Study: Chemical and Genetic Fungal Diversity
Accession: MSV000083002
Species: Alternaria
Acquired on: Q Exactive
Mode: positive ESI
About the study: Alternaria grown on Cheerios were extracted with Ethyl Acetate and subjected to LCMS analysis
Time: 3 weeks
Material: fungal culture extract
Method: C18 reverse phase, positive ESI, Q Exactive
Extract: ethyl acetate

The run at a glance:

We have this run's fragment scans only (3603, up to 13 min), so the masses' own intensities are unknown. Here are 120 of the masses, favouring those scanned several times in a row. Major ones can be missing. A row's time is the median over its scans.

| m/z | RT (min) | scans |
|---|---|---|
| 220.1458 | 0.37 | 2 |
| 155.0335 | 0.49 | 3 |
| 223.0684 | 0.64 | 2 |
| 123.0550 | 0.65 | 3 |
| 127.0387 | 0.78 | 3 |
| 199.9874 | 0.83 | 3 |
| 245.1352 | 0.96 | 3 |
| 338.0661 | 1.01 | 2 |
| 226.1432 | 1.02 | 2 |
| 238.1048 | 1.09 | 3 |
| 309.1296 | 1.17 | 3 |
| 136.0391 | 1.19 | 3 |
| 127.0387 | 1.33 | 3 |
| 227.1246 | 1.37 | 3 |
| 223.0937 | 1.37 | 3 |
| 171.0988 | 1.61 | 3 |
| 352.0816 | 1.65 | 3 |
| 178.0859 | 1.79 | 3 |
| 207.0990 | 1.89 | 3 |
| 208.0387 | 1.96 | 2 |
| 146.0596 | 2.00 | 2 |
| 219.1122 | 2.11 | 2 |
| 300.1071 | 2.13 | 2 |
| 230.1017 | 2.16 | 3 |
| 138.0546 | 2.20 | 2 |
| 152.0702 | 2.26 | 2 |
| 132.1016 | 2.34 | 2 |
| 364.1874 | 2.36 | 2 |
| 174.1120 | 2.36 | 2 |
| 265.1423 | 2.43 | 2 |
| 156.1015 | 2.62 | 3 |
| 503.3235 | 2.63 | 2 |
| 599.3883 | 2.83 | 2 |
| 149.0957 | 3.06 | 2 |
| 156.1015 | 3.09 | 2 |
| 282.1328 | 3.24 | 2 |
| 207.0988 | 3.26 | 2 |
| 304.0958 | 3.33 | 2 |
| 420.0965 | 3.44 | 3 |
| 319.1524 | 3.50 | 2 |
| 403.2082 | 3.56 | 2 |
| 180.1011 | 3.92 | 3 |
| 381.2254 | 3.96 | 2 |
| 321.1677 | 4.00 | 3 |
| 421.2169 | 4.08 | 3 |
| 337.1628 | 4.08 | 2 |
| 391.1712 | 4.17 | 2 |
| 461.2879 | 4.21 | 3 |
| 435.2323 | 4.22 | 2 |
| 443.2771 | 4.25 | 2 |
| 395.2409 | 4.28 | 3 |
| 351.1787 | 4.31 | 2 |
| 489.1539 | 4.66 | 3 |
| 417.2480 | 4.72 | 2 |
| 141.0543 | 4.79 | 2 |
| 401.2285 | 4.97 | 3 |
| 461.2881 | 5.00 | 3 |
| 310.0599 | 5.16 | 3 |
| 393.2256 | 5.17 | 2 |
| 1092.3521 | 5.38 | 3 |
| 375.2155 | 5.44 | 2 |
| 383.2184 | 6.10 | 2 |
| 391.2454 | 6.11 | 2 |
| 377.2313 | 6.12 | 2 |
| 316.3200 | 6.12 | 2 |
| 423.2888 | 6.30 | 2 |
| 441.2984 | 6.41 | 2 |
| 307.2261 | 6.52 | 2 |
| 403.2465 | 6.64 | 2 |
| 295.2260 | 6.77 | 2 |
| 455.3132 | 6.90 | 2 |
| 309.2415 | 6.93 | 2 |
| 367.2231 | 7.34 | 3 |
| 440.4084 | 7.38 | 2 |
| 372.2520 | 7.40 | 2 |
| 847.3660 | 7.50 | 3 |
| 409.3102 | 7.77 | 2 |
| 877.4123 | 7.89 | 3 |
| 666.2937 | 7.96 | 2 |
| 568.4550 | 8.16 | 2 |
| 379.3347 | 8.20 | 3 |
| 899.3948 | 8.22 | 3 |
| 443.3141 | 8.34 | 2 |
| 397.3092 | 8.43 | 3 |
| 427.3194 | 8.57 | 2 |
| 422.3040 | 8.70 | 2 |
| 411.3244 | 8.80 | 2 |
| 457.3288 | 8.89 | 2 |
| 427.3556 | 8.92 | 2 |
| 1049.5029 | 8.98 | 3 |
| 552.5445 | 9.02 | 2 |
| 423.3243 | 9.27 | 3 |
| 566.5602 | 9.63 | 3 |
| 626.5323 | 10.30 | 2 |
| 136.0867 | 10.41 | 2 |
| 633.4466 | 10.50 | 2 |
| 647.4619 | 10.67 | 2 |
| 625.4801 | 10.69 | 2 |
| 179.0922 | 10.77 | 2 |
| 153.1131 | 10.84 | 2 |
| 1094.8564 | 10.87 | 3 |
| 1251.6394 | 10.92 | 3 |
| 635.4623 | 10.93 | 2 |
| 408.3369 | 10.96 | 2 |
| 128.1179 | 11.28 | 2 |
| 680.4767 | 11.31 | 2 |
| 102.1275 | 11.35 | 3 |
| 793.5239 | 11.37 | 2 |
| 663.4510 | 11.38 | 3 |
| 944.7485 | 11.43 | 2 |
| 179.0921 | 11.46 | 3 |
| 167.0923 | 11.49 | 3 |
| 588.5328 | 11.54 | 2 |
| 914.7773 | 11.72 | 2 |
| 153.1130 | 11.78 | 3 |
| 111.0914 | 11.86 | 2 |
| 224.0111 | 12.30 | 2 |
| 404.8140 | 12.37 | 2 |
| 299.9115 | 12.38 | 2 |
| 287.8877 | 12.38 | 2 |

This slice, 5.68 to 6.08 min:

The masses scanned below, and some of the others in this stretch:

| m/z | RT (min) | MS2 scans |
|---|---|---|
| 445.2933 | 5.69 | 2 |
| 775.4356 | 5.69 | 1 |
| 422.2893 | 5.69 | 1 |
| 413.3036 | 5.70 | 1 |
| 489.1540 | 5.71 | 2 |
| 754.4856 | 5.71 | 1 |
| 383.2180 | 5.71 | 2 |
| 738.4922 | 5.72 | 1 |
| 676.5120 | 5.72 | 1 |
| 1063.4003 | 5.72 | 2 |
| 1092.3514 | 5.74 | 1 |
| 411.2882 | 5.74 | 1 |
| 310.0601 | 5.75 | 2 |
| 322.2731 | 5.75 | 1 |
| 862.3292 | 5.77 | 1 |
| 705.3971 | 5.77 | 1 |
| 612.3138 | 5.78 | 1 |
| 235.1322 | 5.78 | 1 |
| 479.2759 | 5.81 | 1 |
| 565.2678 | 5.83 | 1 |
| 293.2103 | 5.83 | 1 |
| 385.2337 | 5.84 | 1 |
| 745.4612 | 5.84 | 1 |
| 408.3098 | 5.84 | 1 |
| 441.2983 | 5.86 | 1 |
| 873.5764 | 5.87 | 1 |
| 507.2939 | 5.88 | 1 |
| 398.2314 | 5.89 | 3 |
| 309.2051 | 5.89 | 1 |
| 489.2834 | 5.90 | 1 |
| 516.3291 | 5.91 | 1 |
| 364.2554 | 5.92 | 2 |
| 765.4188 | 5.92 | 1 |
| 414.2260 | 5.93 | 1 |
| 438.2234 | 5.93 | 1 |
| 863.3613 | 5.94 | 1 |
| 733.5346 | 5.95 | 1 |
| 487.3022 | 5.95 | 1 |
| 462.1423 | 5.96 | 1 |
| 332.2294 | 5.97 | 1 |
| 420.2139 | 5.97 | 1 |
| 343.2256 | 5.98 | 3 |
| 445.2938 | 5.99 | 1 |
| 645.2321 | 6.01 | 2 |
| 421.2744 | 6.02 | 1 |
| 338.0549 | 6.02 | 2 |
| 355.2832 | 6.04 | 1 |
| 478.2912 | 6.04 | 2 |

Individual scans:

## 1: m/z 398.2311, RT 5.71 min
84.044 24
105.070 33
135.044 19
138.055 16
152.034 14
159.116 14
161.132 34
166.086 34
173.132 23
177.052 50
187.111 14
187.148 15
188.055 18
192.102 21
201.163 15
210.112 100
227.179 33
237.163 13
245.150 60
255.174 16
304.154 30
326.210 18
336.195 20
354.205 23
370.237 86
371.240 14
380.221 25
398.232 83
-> Ion C24H32NO4+, likely [M+H]+ of C24H31NO4; structure open. Estimated probability 0.94.
Structure candidates for C24H31NO4 [M+H]+, most likely first:
0.10 Altercrasin E, CC=CC1C=C2C=CC3CC(C)CCC3C2(C)C(=O)C12C(=O)NC(C(C)O)C2=O
0.10 CC=CC=CC1C=CC2CC(C)C=CC2C1(C)C(O)=C1C(=O)NC(C(C)O)C1=O (in silico)
0.80 other
Peak formulas, by exact mass:
84.044 C4H6NO+
105.070 C8H9+
135.044 C8H7O2+
138.055 C7H8NO2+
152.034 C7H6NO3+
159.116 C12H15+
161.132 C12H17+
166.086 C9H12NO2+
173.132 C13H17+
187.111 C13H15O+
187.148 C14H19+
192.102 C11H14NO2+
201.163 C15H21+ (C9H11NO4 lost)
210.112 C11H16NO3+ (C13H16O lost)
227.179 C17H23+ (C7H9NO4 lost)
237.163 C18H21+ (C6H11NO4 lost)
255.174 C18H23O+ (C6H9NO3 lost)
304.154 C17H22NO4+ (C7H10 lost)
326.210 C21H28NO2+ (C3H4O2 lost)
336.195 C22H26NO2+ (C2H6O2 lost)
354.205 C22H28NO3+ (C2H4O lost)
370.237 C23H32NO3+ (CO lost)
380.221 C24H30NO3+ (H2O lost)
398.232 C24H32NO4+ precursor

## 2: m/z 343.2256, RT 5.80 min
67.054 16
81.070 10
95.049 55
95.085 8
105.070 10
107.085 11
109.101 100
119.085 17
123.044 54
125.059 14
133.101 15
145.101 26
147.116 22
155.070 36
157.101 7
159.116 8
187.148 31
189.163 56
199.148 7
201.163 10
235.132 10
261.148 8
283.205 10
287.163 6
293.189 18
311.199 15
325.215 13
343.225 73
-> The ion is C22H31O3+. Estimated probability 1.00. Class: Prenol lipids.
Peak formulas, by exact mass:
67.054 C5H7+
81.070 C6H9+
95.049 C6H7O+
95.085 C7H11+
105.070 C8H9+
107.085 C8H11+
109.101 C8H13+
119.085 C9H11+
123.044 C7H7O2+
125.059 C7H9O2+
133.101 C10H13+
145.101 C11H13+ (C11H18O3 lost)
147.116 C11H15+ (C11H16O3 lost)
155.070 C8H11O3+ (C14H20 lost)
157.101 C12H13+ (C10H18O3 lost)
159.116 C12H15+ (C10H16O3 lost)
187.148 C14H19+ (C8H12O3 lost)
189.163 C14H21+ (C8H10O3 lost)
199.148 C15H19+ (C7H12O3 lost)
201.163 C15H21+ (C7H10O3 lost)
235.132 C14H19O3+ (C8H12 lost)
261.148 C16H21O3+ (C6H10 lost)
283.205 C20H27O+ (C2H4O2 lost)
287.163 C18H23O3+ (C4H8 lost)
293.189 C21H25O+
311.199 C21H27O2+ (CH4O lost)
325.215 C22H29O2+ (H2O lost)
343.225 C22H31O3+ precursor

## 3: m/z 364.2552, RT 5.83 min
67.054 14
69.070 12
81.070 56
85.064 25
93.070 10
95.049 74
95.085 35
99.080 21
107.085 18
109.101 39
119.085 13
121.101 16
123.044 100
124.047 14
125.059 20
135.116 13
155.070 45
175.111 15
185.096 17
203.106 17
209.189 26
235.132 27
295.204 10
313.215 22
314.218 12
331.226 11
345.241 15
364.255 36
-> Ion C22H35O4+, likely [M+H]+ of C22H34O4; structure open. The selected precursor is its M+1 isotope peak. Estimated probability 0.78.

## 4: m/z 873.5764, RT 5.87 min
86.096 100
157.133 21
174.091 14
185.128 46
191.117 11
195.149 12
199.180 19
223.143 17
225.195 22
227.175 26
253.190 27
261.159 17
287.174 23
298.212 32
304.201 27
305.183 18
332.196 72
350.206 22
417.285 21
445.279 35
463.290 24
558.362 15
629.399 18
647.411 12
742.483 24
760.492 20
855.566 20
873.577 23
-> Mass differences fit H2O to 855.566. Small ions: 157.133 C8H17N2O+, 86.096 C5H12N+. Possible markers: 86.096 (leucine or isoleucine immonium).

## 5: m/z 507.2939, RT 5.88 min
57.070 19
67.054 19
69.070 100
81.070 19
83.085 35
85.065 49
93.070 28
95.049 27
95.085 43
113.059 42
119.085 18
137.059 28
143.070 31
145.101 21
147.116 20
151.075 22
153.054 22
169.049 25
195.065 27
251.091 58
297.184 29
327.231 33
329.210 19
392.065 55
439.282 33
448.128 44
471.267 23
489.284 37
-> Ion C28H43O8+, likely [M+H]+ of C28H42O8; structure open. Estimated probability 0.71.
Peak formulas, by exact mass:
57.070 C4H9+
67.054 C5H7+
69.070 C5H9+
81.070 C6H9+
83.085 C6H11+
85.065 C5H9O+
93.070 C7H9+
95.049 C6H7O+
95.085 C7H11+
113.059 C6H9O2+
119.085 C9H11+
137.059 C8H9O2+
143.070 C7H11O3+
145.101 C11H13+
147.116 C11H15+
151.075 C9H11O2+
153.054 C8H9O3+
169.049 C8H9O4+
195.065 C10H11O4+
251.091 C13H15O5+
297.184 C20H25O2+
327.231 C22H31O2+ (C6H12O6 lost)
329.210 C21H29O3+ (C7H14O5 lost)
489.284 C28H41O7+ (H2O lost)

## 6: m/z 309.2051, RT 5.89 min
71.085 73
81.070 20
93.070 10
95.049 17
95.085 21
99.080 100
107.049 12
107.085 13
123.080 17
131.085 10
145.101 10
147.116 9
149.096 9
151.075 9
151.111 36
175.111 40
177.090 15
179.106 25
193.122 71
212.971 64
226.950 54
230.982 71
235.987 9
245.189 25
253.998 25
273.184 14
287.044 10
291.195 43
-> Tentatively the lipid FA 18:4;O2 (C18H28O4, [M+H]+). Estimated probability 0.65.
Peak formulas, by exact mass:
71.085 C5H11+
81.070 C6H9+
93.070 C7H9+
95.049 C6H7O+
95.085 C7H11+
99.080 C6H11O+
107.049 C7H7O+
107.085 C8H11+
123.080 C8H11O+ (C10H18O3 lost)
131.085 C10H11+ (C8H18O4 lost)
145.101 C11H13+ (C7H16O4 lost)
147.116 C11H15+ (C7H14O4 lost)
149.096 C10H13O+ (C8H16O3 lost)
151.075 C9H11O2+ (C9H18O2 lost)
151.111 C10H15O+ (C8H14O3 lost)
175.111 C12H15O+ (C6H14O3 lost)
177.090 C11H13O2+ (C7H16O2 lost)
179.106 C11H15O2+ (C7H14O2 lost)
193.122 C12H17O2+ (C6H12O2 lost)
245.189 C17H25O+ (CH2O2 + H2O lost)
273.184 C18H25O2+ (2 H2O lost)
291.195 C18H27O3+ (H2O lost)

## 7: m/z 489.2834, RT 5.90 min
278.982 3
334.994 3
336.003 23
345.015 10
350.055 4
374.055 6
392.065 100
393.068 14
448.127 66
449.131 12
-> Appears at about the same time as scan 5, and together they fit one molecule, C28H42O8, as [M+H]+ there and [M+H-H2O]+ here. That would make the ion C28H41O7+.

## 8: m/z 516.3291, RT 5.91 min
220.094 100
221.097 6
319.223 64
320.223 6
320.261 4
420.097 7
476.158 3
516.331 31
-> Ion C28H47NNaO6+, likely [M+Na]+ of C28H47NO6; structure open. Estimated probability 0.81.
Peak formulas, by exact mass:
220.094 C10H15NNaO3+
319.223 C18H32NaO3+ (C10H15NO3 lost)
516.331 C28H47NNaO6+ precursor

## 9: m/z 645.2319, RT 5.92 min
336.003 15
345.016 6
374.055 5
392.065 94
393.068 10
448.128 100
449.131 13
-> Ion formula probably C33H39O13+. The selected precursor is its M+2 isotope peak.

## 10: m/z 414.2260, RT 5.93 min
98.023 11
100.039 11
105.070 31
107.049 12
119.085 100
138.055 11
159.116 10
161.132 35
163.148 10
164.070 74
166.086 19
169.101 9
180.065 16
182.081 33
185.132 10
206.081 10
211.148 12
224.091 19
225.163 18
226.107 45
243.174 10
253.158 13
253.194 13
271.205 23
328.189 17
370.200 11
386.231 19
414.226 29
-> The ion is C24H32NO5+. Estimated probability 0.98.
Peak formulas, by exact mass:
98.023 C4H4NO2+
100.039 C4H6NO2+
105.070 C8H9+
107.049 C7H7O+
119.085 C9H11+
138.055 C7H8NO2+
159.116 C12H15+
161.132 C12H17+
163.148 C12H19+
164.070 C9H10NO2+
166.086 C9H12NO2+
169.101 C13H13+
180.065 C9H10NO3+
182.081 C9H12NO3+
185.132 C14H17+
206.081 C11H12NO3+
211.148 C16H19+
224.091 C11H14NO4+ (C13H18O lost)
225.163 C17H21+ (C7H11NO5 lost)
226.107 C11H16NO4+ (C13H16O lost)
243.174 C17H23O+ (C7H9NO4 lost)
253.158 C18H21O+ (C6H11NO4 lost)
253.194 C19H25+ (C5H7NO5 lost)
271.205 C19H27O+ (C5H5NO4 lost)
328.189 C20H26NO3+ (C4H6O2 lost)
370.200 C22H28NO4+ (C2H4O lost)
386.231 C23H32NO4+ (CO lost)
414.226 C24H32NO5+ precursor

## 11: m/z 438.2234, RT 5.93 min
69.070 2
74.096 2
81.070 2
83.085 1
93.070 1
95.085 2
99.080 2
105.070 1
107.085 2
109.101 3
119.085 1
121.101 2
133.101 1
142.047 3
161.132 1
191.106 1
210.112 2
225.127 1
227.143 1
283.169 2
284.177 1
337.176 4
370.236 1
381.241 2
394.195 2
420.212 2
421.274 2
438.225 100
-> Ion formula probably C24H33NNaO5+. Another ion of the same compound would help confirm this. Estimated probability 0.83.
Peak formulas, by exact mass:
69.070 C5H9+
74.096 C4H12N+
81.070 C6H9+
83.085 C6H11+
93.070 C7H9+
95.085 C7H11+
99.080 C6H11O+
105.070 C8H9+
107.085 C8H11+
109.101 C8H13+
119.085 C9H11+
133.101 C10H13+
142.047 C4H9NNaO3+
161.132 C12H17+
191.106 C12H15O2+
210.112 C11H16NO3+
225.127 C16H17O+
227.143 C16H19O+
283.169 C19H23O2+ (C5H10NNaO3 lost)
284.177 C19H24O2+•
337.176 C20H26NaO3+ (C4H7NO2 lost)
370.236 C23H32NO3+ (CHNaO2 lost)
438.225 C24H33NNaO5+ precursor

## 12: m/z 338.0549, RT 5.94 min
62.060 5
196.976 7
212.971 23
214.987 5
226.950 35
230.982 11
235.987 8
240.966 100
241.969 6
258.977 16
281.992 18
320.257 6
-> Likely inorganic or metal-containing ion. Estimated probability 0.80.

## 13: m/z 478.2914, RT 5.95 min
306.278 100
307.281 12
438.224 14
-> Tentatively GP-NAE 18:2, CCCCCC=CCC=CCCCCCCCC(=O)NCCOP(=O)(O)OCC(O)CO or a related isomer (C23H44NO7P, [M+H]+). Estimated probability 0.68.
Peak formulas, by exact mass:
306.278 C20H36NO+ (C3H9O6P lost)

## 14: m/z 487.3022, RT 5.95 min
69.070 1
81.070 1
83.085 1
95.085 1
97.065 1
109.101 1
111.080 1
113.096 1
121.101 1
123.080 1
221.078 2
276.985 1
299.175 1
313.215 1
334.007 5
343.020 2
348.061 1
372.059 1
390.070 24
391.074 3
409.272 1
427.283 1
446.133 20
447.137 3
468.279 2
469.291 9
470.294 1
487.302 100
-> Ion C27H44NaO6+, likely [M+Na]+ of C27H44O6; structure open.

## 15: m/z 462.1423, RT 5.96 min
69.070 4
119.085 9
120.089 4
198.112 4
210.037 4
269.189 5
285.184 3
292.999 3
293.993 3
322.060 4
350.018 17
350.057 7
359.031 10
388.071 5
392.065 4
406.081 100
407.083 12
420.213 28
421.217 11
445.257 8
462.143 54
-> Mass differences fit C4H8 to 406.081. Small ions: 119.085 C9H11+.

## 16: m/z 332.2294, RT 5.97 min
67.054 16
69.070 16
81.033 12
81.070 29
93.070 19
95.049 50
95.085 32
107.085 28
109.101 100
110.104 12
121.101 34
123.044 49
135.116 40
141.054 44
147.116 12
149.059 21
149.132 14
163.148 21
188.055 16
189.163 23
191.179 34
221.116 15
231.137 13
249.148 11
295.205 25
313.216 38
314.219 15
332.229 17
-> Ion formula probably C21H31O3+. The selected precursor is its M+1 isotope peak. Estimated probability 0.78.

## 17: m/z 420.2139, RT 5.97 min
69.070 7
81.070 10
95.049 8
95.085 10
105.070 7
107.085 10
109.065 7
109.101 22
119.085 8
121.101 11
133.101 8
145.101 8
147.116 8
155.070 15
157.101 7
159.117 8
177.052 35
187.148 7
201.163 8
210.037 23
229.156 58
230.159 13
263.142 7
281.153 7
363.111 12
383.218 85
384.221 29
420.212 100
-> Ion formula probably C24H31NNaO4+. Possibly formed in the source. Estimated probability 0.58.
Peak formulas, by exact mass:
69.070 C5H9+
81.070 C6H9+
95.049 C6H7O+
95.085 C7H11+
105.070 C8H9+
107.085 C8H11+
109.065 C7H9O+
109.101 C8H13+
119.085 C9H11+
133.101 C10H13+
145.101 C11H13+
147.116 C11H15+
155.070 C8H11O3+
157.101 C12H13+
159.117 C12H15+
177.052 C8H10NaO3+
187.148 C14H19+
201.163 C15H21+
229.156 C14H22NaO+ (C10H9NO3 lost)
263.142 C19H19O+ (C5H12NNaO3 lost)
281.153 C19H21O2+ (C5H10NNaO2 lost)
420.212 C24H31NNaO4+ precursor

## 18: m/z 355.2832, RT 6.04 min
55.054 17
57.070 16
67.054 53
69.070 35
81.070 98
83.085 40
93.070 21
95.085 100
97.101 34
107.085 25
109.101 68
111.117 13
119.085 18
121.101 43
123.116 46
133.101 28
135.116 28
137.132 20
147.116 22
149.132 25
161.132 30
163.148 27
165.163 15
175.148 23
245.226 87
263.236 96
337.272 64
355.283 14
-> The ion is C21H39O4+. Estimated probability 1.00.
Peak formulas, by exact mass:
55.054 C4H7+
57.070 C4H9+
67.054 C5H7+
69.070 C5H9+
81.070 C6H9+
83.085 C6H11+
93.070 C7H9+
95.085 C7H11+
97.101 C7H13+
107.085 C8H11+
109.101 C8H13+
111.117 C8H15+
119.085 C9H11+
123.116 C9H15+
133.101 C10H13+
135.116 C10H15+
137.132 C10H17+
147.116 C11H15+
149.132 C11H17+
161.132 C12H17+
163.148 C12H19+ (C9H20O4 lost)
165.163 C12H21+ (C9H18O4 lost)
175.148 C13H19+
245.226 C18H29+
263.236 C18H31O+ (C3H8O3 lost)
337.272 C21H37O3+ (H2O lost)
355.283 C21H39O4+ precursor

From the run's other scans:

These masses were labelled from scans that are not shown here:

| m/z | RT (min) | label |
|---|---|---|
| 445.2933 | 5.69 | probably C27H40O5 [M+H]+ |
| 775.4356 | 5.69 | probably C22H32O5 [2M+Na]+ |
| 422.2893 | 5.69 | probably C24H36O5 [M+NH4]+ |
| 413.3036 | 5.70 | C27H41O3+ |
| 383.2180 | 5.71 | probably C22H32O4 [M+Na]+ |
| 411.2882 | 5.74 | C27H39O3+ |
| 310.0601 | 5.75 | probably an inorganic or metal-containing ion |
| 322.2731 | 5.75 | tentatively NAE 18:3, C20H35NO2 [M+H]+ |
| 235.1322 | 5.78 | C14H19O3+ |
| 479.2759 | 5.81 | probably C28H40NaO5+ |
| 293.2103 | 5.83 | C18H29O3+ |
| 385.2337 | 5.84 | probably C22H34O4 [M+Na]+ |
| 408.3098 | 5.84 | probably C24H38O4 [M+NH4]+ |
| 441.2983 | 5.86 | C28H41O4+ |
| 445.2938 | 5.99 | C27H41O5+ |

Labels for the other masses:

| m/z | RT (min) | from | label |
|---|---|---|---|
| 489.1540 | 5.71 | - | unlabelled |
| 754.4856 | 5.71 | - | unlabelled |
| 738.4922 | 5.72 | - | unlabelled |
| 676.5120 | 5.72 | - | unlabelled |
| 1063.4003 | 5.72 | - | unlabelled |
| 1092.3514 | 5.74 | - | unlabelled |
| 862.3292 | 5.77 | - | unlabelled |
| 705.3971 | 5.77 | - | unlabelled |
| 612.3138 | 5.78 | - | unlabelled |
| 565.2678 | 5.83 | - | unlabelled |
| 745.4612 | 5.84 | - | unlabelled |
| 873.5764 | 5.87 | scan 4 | unlabelled |
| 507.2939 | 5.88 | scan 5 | probably C28H42O8 [M+H]+ |
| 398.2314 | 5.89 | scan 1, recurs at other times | probably C24H31NO4 [M+H]+ (perhaps background, or a peak's tail) |
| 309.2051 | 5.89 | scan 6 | tentatively FA 18:4;O2, C18H28O4 [M+H]+ |
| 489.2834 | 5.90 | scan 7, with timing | probably [M+H-H2O]+ of the molecule that gives 507.2939 (C28H42O8) |
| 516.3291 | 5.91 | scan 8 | probably C28H47NO6 [M+Na]+ |
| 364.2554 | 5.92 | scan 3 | perhaps an isotope peak of C22H35O4+ |
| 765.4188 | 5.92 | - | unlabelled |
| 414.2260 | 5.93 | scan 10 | C24H32NO5+ |
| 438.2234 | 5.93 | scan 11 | tentatively C24H33NNaO5+ |
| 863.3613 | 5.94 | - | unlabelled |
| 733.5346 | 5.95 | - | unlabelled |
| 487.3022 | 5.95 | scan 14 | probably C27H44O6 [M+Na]+ |
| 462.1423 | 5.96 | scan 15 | unlabelled |
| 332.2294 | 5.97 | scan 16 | perhaps an isotope peak of C21H31O3+ |
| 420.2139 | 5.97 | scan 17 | tentatively C24H31NNaO4+ |
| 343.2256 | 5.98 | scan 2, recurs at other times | C22H31O3+ (perhaps background, or a peak's tail) |
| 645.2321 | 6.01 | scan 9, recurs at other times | perhaps an isotope peak of C33H39O13+ (perhaps background, or a peak's tail) |
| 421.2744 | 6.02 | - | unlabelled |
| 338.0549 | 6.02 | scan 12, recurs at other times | probably an inorganic or metal-containing ion (perhaps background, or a peak's tail) |
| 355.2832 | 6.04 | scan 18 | C21H39O4+ |
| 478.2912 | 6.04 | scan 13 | tentatively GP-NAE 18:2 or an isomer, C23H44NO7P [M+H]+ |

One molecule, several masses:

- At 5.88 min, 2 masses probably come from one molecule, C28H42O8: 507.2939 [M+H]+ and 489.2834 [M+H-H2O]+.